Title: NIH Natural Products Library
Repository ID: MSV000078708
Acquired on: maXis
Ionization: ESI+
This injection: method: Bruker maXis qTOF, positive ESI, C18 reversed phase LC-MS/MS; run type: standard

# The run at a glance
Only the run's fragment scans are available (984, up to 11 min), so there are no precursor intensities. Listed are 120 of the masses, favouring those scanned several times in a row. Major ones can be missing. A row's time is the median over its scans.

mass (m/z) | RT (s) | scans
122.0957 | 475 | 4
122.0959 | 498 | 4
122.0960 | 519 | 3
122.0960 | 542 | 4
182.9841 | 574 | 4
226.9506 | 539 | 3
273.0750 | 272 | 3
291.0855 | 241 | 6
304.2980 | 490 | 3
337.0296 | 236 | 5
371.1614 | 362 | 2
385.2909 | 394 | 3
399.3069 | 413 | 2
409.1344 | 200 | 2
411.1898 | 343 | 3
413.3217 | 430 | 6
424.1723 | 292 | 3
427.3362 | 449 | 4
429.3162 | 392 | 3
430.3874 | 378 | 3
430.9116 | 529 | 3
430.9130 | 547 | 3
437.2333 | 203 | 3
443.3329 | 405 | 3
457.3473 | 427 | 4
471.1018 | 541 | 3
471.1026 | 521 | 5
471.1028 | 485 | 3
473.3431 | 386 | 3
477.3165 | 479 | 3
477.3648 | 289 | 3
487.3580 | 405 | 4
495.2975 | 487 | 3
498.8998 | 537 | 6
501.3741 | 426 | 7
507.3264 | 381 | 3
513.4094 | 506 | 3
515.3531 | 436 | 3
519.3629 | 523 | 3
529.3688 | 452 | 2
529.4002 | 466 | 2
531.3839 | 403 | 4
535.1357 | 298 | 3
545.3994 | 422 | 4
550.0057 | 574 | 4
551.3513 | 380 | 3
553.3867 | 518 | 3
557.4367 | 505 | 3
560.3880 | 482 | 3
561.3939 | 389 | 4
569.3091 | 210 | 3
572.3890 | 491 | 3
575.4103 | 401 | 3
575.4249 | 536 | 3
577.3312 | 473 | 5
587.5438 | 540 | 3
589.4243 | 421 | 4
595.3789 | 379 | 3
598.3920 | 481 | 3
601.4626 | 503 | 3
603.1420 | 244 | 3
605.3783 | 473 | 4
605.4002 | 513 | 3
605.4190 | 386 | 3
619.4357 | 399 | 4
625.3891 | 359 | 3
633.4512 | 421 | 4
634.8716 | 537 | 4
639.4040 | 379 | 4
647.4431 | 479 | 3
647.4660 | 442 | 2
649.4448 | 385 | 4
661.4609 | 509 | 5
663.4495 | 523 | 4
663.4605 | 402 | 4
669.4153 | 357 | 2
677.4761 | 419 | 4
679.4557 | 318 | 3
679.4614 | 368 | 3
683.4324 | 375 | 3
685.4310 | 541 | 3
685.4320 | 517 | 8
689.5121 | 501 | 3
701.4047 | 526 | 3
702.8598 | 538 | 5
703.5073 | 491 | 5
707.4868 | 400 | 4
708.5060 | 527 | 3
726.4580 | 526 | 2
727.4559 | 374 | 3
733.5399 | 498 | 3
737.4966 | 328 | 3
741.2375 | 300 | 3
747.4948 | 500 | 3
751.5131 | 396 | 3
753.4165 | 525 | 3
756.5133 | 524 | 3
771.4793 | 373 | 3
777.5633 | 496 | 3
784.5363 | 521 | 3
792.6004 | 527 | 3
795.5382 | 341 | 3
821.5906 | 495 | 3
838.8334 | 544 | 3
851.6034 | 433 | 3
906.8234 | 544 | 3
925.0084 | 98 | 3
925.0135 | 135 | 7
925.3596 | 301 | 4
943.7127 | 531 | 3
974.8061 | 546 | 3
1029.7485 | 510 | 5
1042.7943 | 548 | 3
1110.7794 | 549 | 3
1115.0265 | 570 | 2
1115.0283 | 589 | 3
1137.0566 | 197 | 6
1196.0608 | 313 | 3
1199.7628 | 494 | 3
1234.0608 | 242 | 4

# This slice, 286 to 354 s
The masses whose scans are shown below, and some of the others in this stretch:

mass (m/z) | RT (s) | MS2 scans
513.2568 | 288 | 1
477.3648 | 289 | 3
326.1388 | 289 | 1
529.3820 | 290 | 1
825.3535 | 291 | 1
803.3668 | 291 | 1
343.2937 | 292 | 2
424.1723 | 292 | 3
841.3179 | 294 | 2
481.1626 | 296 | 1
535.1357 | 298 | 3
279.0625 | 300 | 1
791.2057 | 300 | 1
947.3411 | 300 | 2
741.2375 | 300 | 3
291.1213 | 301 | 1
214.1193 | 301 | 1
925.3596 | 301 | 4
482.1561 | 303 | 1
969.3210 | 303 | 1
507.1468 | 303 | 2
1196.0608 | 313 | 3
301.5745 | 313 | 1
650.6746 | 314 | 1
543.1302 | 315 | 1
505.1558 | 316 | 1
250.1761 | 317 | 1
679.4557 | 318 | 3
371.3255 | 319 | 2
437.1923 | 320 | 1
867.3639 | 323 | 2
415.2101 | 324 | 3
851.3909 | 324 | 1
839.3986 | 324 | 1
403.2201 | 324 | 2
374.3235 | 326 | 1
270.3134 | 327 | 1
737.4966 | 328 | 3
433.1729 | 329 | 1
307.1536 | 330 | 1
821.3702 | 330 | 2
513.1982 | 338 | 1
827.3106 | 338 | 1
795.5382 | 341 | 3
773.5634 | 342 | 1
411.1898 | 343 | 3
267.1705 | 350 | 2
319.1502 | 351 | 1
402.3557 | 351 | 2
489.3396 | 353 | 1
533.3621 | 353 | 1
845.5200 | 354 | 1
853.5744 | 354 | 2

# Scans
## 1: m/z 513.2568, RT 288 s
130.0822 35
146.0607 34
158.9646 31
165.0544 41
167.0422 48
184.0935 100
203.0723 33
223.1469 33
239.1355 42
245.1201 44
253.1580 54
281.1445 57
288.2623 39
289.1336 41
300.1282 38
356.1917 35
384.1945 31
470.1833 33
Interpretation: No confident formula. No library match.

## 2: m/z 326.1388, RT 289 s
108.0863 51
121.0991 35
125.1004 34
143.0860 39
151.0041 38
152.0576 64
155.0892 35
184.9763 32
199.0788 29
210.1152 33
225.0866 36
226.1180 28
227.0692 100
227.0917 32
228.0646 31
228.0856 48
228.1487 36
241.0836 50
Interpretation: Best ion formula, uncertain: C19H20NO4+. A better scan would help confirm this. Some main peaks are unassigned, so the spectrum may be mixed.

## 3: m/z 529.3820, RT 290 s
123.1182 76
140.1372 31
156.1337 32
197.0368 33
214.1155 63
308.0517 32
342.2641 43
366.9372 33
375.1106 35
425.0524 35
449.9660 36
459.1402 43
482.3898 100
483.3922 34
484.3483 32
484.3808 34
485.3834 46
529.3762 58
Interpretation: Low-mass fragments fit 123.1182 C9H15+. No confident formula. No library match.

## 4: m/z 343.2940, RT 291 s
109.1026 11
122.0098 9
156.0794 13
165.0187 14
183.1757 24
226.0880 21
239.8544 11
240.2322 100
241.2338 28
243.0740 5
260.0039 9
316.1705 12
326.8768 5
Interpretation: Composition C19H39N2O3+; not identified further.
Peaks: 109.1026 C8H13+; 183.1757 C12H23O+; 240.2322 C15H30NO+

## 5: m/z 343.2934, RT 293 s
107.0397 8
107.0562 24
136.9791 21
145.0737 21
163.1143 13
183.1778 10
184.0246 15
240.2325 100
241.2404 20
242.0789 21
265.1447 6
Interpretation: Best ion formula, uncertain: C19H39N2O3+.
Peaks: 240.2325 C15H30NO+

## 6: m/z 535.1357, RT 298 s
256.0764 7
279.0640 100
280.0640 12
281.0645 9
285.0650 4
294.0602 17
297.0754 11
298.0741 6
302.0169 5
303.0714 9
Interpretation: Tentative formulas, best first: C25H28O11P+, score 0.12. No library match.

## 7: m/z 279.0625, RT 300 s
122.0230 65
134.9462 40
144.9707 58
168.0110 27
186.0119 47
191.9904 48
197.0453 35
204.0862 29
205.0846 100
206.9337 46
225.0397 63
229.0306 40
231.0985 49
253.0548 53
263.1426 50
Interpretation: Composition C15H12NaO4+; not identified further. Another ion of the same compound would help confirm this. Some main peaks are unassigned, so the spectrum may be mixed.

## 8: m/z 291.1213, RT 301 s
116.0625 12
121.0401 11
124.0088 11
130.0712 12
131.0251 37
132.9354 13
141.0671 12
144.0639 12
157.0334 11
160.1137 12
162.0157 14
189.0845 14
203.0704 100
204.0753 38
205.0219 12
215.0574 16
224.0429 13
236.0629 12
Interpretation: Best ion formula, uncertain: C16H19O5+. A better scan would help confirm this. Some main peaks are unassigned, so the spectrum may be mixed.

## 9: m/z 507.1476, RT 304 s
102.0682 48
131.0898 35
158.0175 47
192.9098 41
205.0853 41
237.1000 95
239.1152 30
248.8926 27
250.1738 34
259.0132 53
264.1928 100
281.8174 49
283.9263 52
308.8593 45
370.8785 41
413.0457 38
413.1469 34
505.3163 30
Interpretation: No confident formula. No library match.

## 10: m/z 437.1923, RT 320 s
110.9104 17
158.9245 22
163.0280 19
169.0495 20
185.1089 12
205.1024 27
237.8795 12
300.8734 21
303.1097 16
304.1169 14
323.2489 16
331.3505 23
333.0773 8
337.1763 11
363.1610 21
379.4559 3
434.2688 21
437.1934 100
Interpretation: Best ion formula, uncertain: C24H30NaO6+. A better scan would help confirm this. Some main peaks are unassigned, so the spectrum may be mixed.

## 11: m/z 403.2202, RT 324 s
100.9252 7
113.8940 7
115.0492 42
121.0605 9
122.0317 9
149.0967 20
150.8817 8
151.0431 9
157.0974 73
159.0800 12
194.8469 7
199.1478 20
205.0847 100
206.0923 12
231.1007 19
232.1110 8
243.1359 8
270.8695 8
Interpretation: Likely CCc1cc(=O)oc2c(C)c(OC(C)C(=O)N(C(=O)NC(C)C)C(C)C)ccc12 (C22H30N2O5, [M+H]+).
Peaks: 115.0492 C4H7N2O2+; 121.0605 C3H9N2O3+; 149.0967 C10H13O+; 157.0974 C7H13N2O2+; 159.0800 C11H11O+; 199.1478 C15H19+
Candidates for C22H30N2O5 [M+H]+, with the chance of each: CCc1cc(=O)oc2c(C)c(OC(C)C(=O)N(C(=O)NC(C)C)C(C)C)ccc12 0.71; something else 0.29

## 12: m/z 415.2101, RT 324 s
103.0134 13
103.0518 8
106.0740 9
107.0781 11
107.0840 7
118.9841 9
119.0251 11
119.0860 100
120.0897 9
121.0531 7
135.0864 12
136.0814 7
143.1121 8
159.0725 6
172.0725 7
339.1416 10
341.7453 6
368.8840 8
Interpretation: Best ion formula, uncertain: C22H32NaO6+.
Peaks: 119.0860 C9H11+

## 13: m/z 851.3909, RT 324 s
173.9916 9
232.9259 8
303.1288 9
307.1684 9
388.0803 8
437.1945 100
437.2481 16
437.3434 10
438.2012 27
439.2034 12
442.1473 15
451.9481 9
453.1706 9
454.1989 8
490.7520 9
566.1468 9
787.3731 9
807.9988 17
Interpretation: Best ion formula, uncertain: C48H60NaO12+. A better scan would help confirm this.
Peaks: 303.1288 C10H23O10+

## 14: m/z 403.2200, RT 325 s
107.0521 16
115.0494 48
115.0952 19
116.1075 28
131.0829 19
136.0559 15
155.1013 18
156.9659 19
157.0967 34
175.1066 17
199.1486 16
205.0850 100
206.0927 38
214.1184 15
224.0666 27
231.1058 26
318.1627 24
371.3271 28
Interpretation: [M+H]+ of C22H30N2O5; best candidate, uncertain: CCc1cc(=O)oc2c(C)c(OC(C)C(=O)N(C(=O)NC(C)C)C(C)C)ccc12.
Peaks: 115.0494 C4H7N2O2+; 116.1075 C6H14NO+; 131.0829 C5H11N2O2+; 157.0967 C7H13N2O2+; 175.1066 C7H15N2O3+; 199.1486 C15H19+; 205.0850 C12H13O3+
Candidates for C22H30N2O5 [M+H]+, with the chance of each: CCc1cc(=O)oc2c(C)c(OC(C)C(=O)N(C(=O)NC(C)C)C(C)C)ccc12 0.51; something else 0.49

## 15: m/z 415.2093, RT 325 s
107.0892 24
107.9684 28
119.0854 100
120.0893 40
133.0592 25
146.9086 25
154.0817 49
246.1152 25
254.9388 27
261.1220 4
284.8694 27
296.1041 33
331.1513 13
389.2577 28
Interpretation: Best ion formula, uncertain: C24H31O6+. A better scan would help confirm this. Some main peaks are unassigned, so the spectrum may be mixed.

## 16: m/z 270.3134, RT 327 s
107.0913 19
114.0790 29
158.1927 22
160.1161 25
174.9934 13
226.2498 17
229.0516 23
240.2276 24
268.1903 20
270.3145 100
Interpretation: Best ion formula, uncertain: C18H40N+. A better scan would help confirm this. Some main peaks are unassigned, so the spectrum may be mixed.

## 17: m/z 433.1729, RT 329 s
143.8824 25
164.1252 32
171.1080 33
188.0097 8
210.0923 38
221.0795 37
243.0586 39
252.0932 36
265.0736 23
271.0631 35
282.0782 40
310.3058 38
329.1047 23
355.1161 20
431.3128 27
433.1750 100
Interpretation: [M+Na]+ of C23H26N2O5; a weak lead is CC1(C)CC(=O)c2c(O)cc(OCC(=O)N3CCN(c4ccccc4)CC3)cc2O1 or something close to it. Another ion of the same compound would help confirm this.
Peaks: 210.0923 C14H12NO+; 271.0631 C15H11O5+; 282.0782 C16H12NO4+; 433.1750 C23H26N2NaO5+ precursor

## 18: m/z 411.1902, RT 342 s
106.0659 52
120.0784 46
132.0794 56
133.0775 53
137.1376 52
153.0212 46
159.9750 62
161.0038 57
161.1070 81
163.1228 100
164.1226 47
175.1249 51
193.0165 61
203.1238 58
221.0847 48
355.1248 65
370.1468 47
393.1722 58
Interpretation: [M+H]+ of C23H26N2O5; probably CC1(C)CC(=O)c2c(O)cc(OCC(=O)N3CCN(c4ccccc4)CC3)cc2O1 or a near isomer. Likely class: Diazinanes.
Peaks: 106.0659 C7H8N+; 132.0794 C9H10N+; 133.0775 C8H9N2+; 161.1070 C10H13N2+; 163.1228 C10H15N2+; 175.1249 C11H15N2+
Candidates for C23H26N2O5 [M+H]+, with the chance of each: CC1(C)CC(=O)c2c(O)cc(OCC(=O)N3CCN(c4ccccc4)CC3)cc2O1 0.43; CC1(C)CC(=O)c2c(O)cc(OCC(=O)N3CCCCC3c3cccnc3)cc2O1 0.04; something else 0.53

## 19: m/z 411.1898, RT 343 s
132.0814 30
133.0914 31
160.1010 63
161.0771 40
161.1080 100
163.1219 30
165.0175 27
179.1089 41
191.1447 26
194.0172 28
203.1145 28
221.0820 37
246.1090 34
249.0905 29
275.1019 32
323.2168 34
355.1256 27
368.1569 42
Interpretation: [M+H]+ of C23H26N2O5; best candidate, uncertain: CC1(C)CC(=O)c2c(O)cc(OCC(=O)N3CCN(c4ccccc4)CC3)cc2O1. Likely class: Diazinanes.
Peaks: 132.0814 C9H10N+; 161.1080 C10H13N2+; 163.1219 C10H15N2+; 165.0175 C8H5O4+; 179.1089 C11H15O2+; 191.1447 C13H19O+; 221.0820 C12H13O4+; 275.1019 C14H15N2O4+; 355.1256 C19H19N2O5+ (C4H8 lost)
Candidates for C23H26N2O5 [M+H]+, with the chance of each: CC1(C)CC(=O)c2c(O)cc(OCC(=O)N3CCN(c4ccccc4)CC3)cc2O1 0.54; something else 0.46

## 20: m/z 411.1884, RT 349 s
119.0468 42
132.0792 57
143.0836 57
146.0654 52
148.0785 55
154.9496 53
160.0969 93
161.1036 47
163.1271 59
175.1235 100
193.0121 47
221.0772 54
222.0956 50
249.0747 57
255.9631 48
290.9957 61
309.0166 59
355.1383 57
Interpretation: [M+H]+ of C23H26N2O5; probably CC1(C)CC(=O)c2c(O)cc(OCC(=O)N3CCN(c4ccccc4)CC3)cc2O1 or a near isomer. Some main peaks are unassigned, so the spectrum may be mixed.

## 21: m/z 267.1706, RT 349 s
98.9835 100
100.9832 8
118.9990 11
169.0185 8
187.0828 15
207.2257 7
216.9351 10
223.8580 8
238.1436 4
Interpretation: Best ion formula, uncertain: C12H28O4P+.
Peaks: 98.9835 H4O4P+
Candidates for C12H27O4P [M+H]+, with the chance of each: Tributyl phosphate, CCCCOP(=O)(OCCCC)OCCCC 0.13; something else 0.87

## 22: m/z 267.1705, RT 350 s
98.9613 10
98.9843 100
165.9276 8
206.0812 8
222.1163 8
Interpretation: Best ion formula, uncertain: C12H28O4P+.
Peaks: 98.9843 H4O4P+
Candidates for C12H27O4P [M+H]+, with the chance of each: Tributyl phosphate, CCCCOP(=O)(OCCCC)OCCCC 0.26; Triisobutyl phosphate, CC(C)COP(=O)(OCC(C)C)OCC(C)C 0.04; something else 0.70

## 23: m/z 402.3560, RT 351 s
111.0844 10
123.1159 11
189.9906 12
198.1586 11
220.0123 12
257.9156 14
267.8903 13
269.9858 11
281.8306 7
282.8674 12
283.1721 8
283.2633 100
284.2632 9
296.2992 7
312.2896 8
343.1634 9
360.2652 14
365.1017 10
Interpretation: Best ion formula, uncertain: C23H48NO4+. Some main peaks are unassigned, so the spectrum may be mixed.

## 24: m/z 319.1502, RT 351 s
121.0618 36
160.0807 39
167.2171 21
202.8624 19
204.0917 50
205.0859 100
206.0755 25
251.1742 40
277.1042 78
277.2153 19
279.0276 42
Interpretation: Best ion formula, uncertain: C18H23O5+. A better scan would help confirm this. Some main peaks are unassigned, so the spectrum may be mixed.

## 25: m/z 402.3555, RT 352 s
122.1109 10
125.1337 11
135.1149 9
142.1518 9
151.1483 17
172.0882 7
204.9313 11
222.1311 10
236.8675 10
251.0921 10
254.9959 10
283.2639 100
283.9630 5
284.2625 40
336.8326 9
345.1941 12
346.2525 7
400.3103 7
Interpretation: Best ion formula, uncertain: C23H48NO4+. A better scan would help confirm this.
Peaks: 125.1337 C9H17+; 151.1483 C11H19+; 283.2639 C18H35O2+; 284.2625 C17H34NO2+

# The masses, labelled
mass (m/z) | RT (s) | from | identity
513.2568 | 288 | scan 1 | no label
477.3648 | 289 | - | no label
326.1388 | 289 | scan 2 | tentatively C19H20NO4+ (the spectrum may be mixed)
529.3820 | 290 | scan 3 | no label
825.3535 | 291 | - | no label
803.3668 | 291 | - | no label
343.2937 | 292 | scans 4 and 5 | C19H39N2O3+
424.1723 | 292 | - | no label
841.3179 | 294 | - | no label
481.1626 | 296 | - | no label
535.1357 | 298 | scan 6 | no label
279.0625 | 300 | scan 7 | probably C15H12NaO4+ (the spectrum may be mixed)
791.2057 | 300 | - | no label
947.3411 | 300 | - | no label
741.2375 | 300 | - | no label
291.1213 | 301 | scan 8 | tentatively C16H19O5+ (the spectrum may be mixed)
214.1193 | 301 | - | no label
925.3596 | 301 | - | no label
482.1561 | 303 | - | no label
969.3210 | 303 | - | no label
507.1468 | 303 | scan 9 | no label
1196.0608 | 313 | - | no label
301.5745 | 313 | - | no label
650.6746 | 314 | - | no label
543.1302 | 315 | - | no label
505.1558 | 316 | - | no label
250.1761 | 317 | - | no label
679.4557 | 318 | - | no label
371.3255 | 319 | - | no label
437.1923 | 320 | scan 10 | tentatively C24H30NaO6+ (the spectrum may be mixed)
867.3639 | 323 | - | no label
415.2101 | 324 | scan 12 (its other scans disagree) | tentatively C22H32NaO6+
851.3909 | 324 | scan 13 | tentatively C48H60NaO12+
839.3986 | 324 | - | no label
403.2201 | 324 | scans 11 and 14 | likely CCc1cc(=O)oc2c(C)c(OC(C)C(=O)N(C(=O)NC(C)C)C(C)C)ccc12, C22H30N2O5 [M+H]+
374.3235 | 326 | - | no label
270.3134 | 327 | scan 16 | tentatively C18H40N+ (the spectrum may be mixed)
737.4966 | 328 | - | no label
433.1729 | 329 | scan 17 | tentatively CC1(C)CC(=O)c2c(O)cc(OCC(=O)N3CCN(c4ccccc4)CC3)cc2O1 or an isomer, C23H26N2O5 [M+Na]+
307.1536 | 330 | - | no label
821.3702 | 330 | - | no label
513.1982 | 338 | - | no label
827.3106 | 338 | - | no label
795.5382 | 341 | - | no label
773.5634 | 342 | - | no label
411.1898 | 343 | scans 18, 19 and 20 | likely CC1(C)CC(=O)c2c(O)cc(OCC(=O)N3CCN(c4ccccc4)CC3)cc2O1 or an isomer, C23H26N2O5 [M+H]+
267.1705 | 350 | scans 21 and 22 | tentatively C12H28O4P+
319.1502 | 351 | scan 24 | tentatively C18H23O5+ (the spectrum may be mixed)
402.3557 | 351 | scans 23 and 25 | tentatively C23H48NO4+ (the spectrum may be mixed)
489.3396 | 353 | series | probably a PEG-type polymer or detergent, in a series 44.026 Da apart in neutral mass
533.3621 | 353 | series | probably a PEG-type polymer or detergent, in a series 44.026 Da apart in neutral mass
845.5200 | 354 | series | probably a PEG-type polymer or detergent, in a series 44.026 Da apart in neutral mass
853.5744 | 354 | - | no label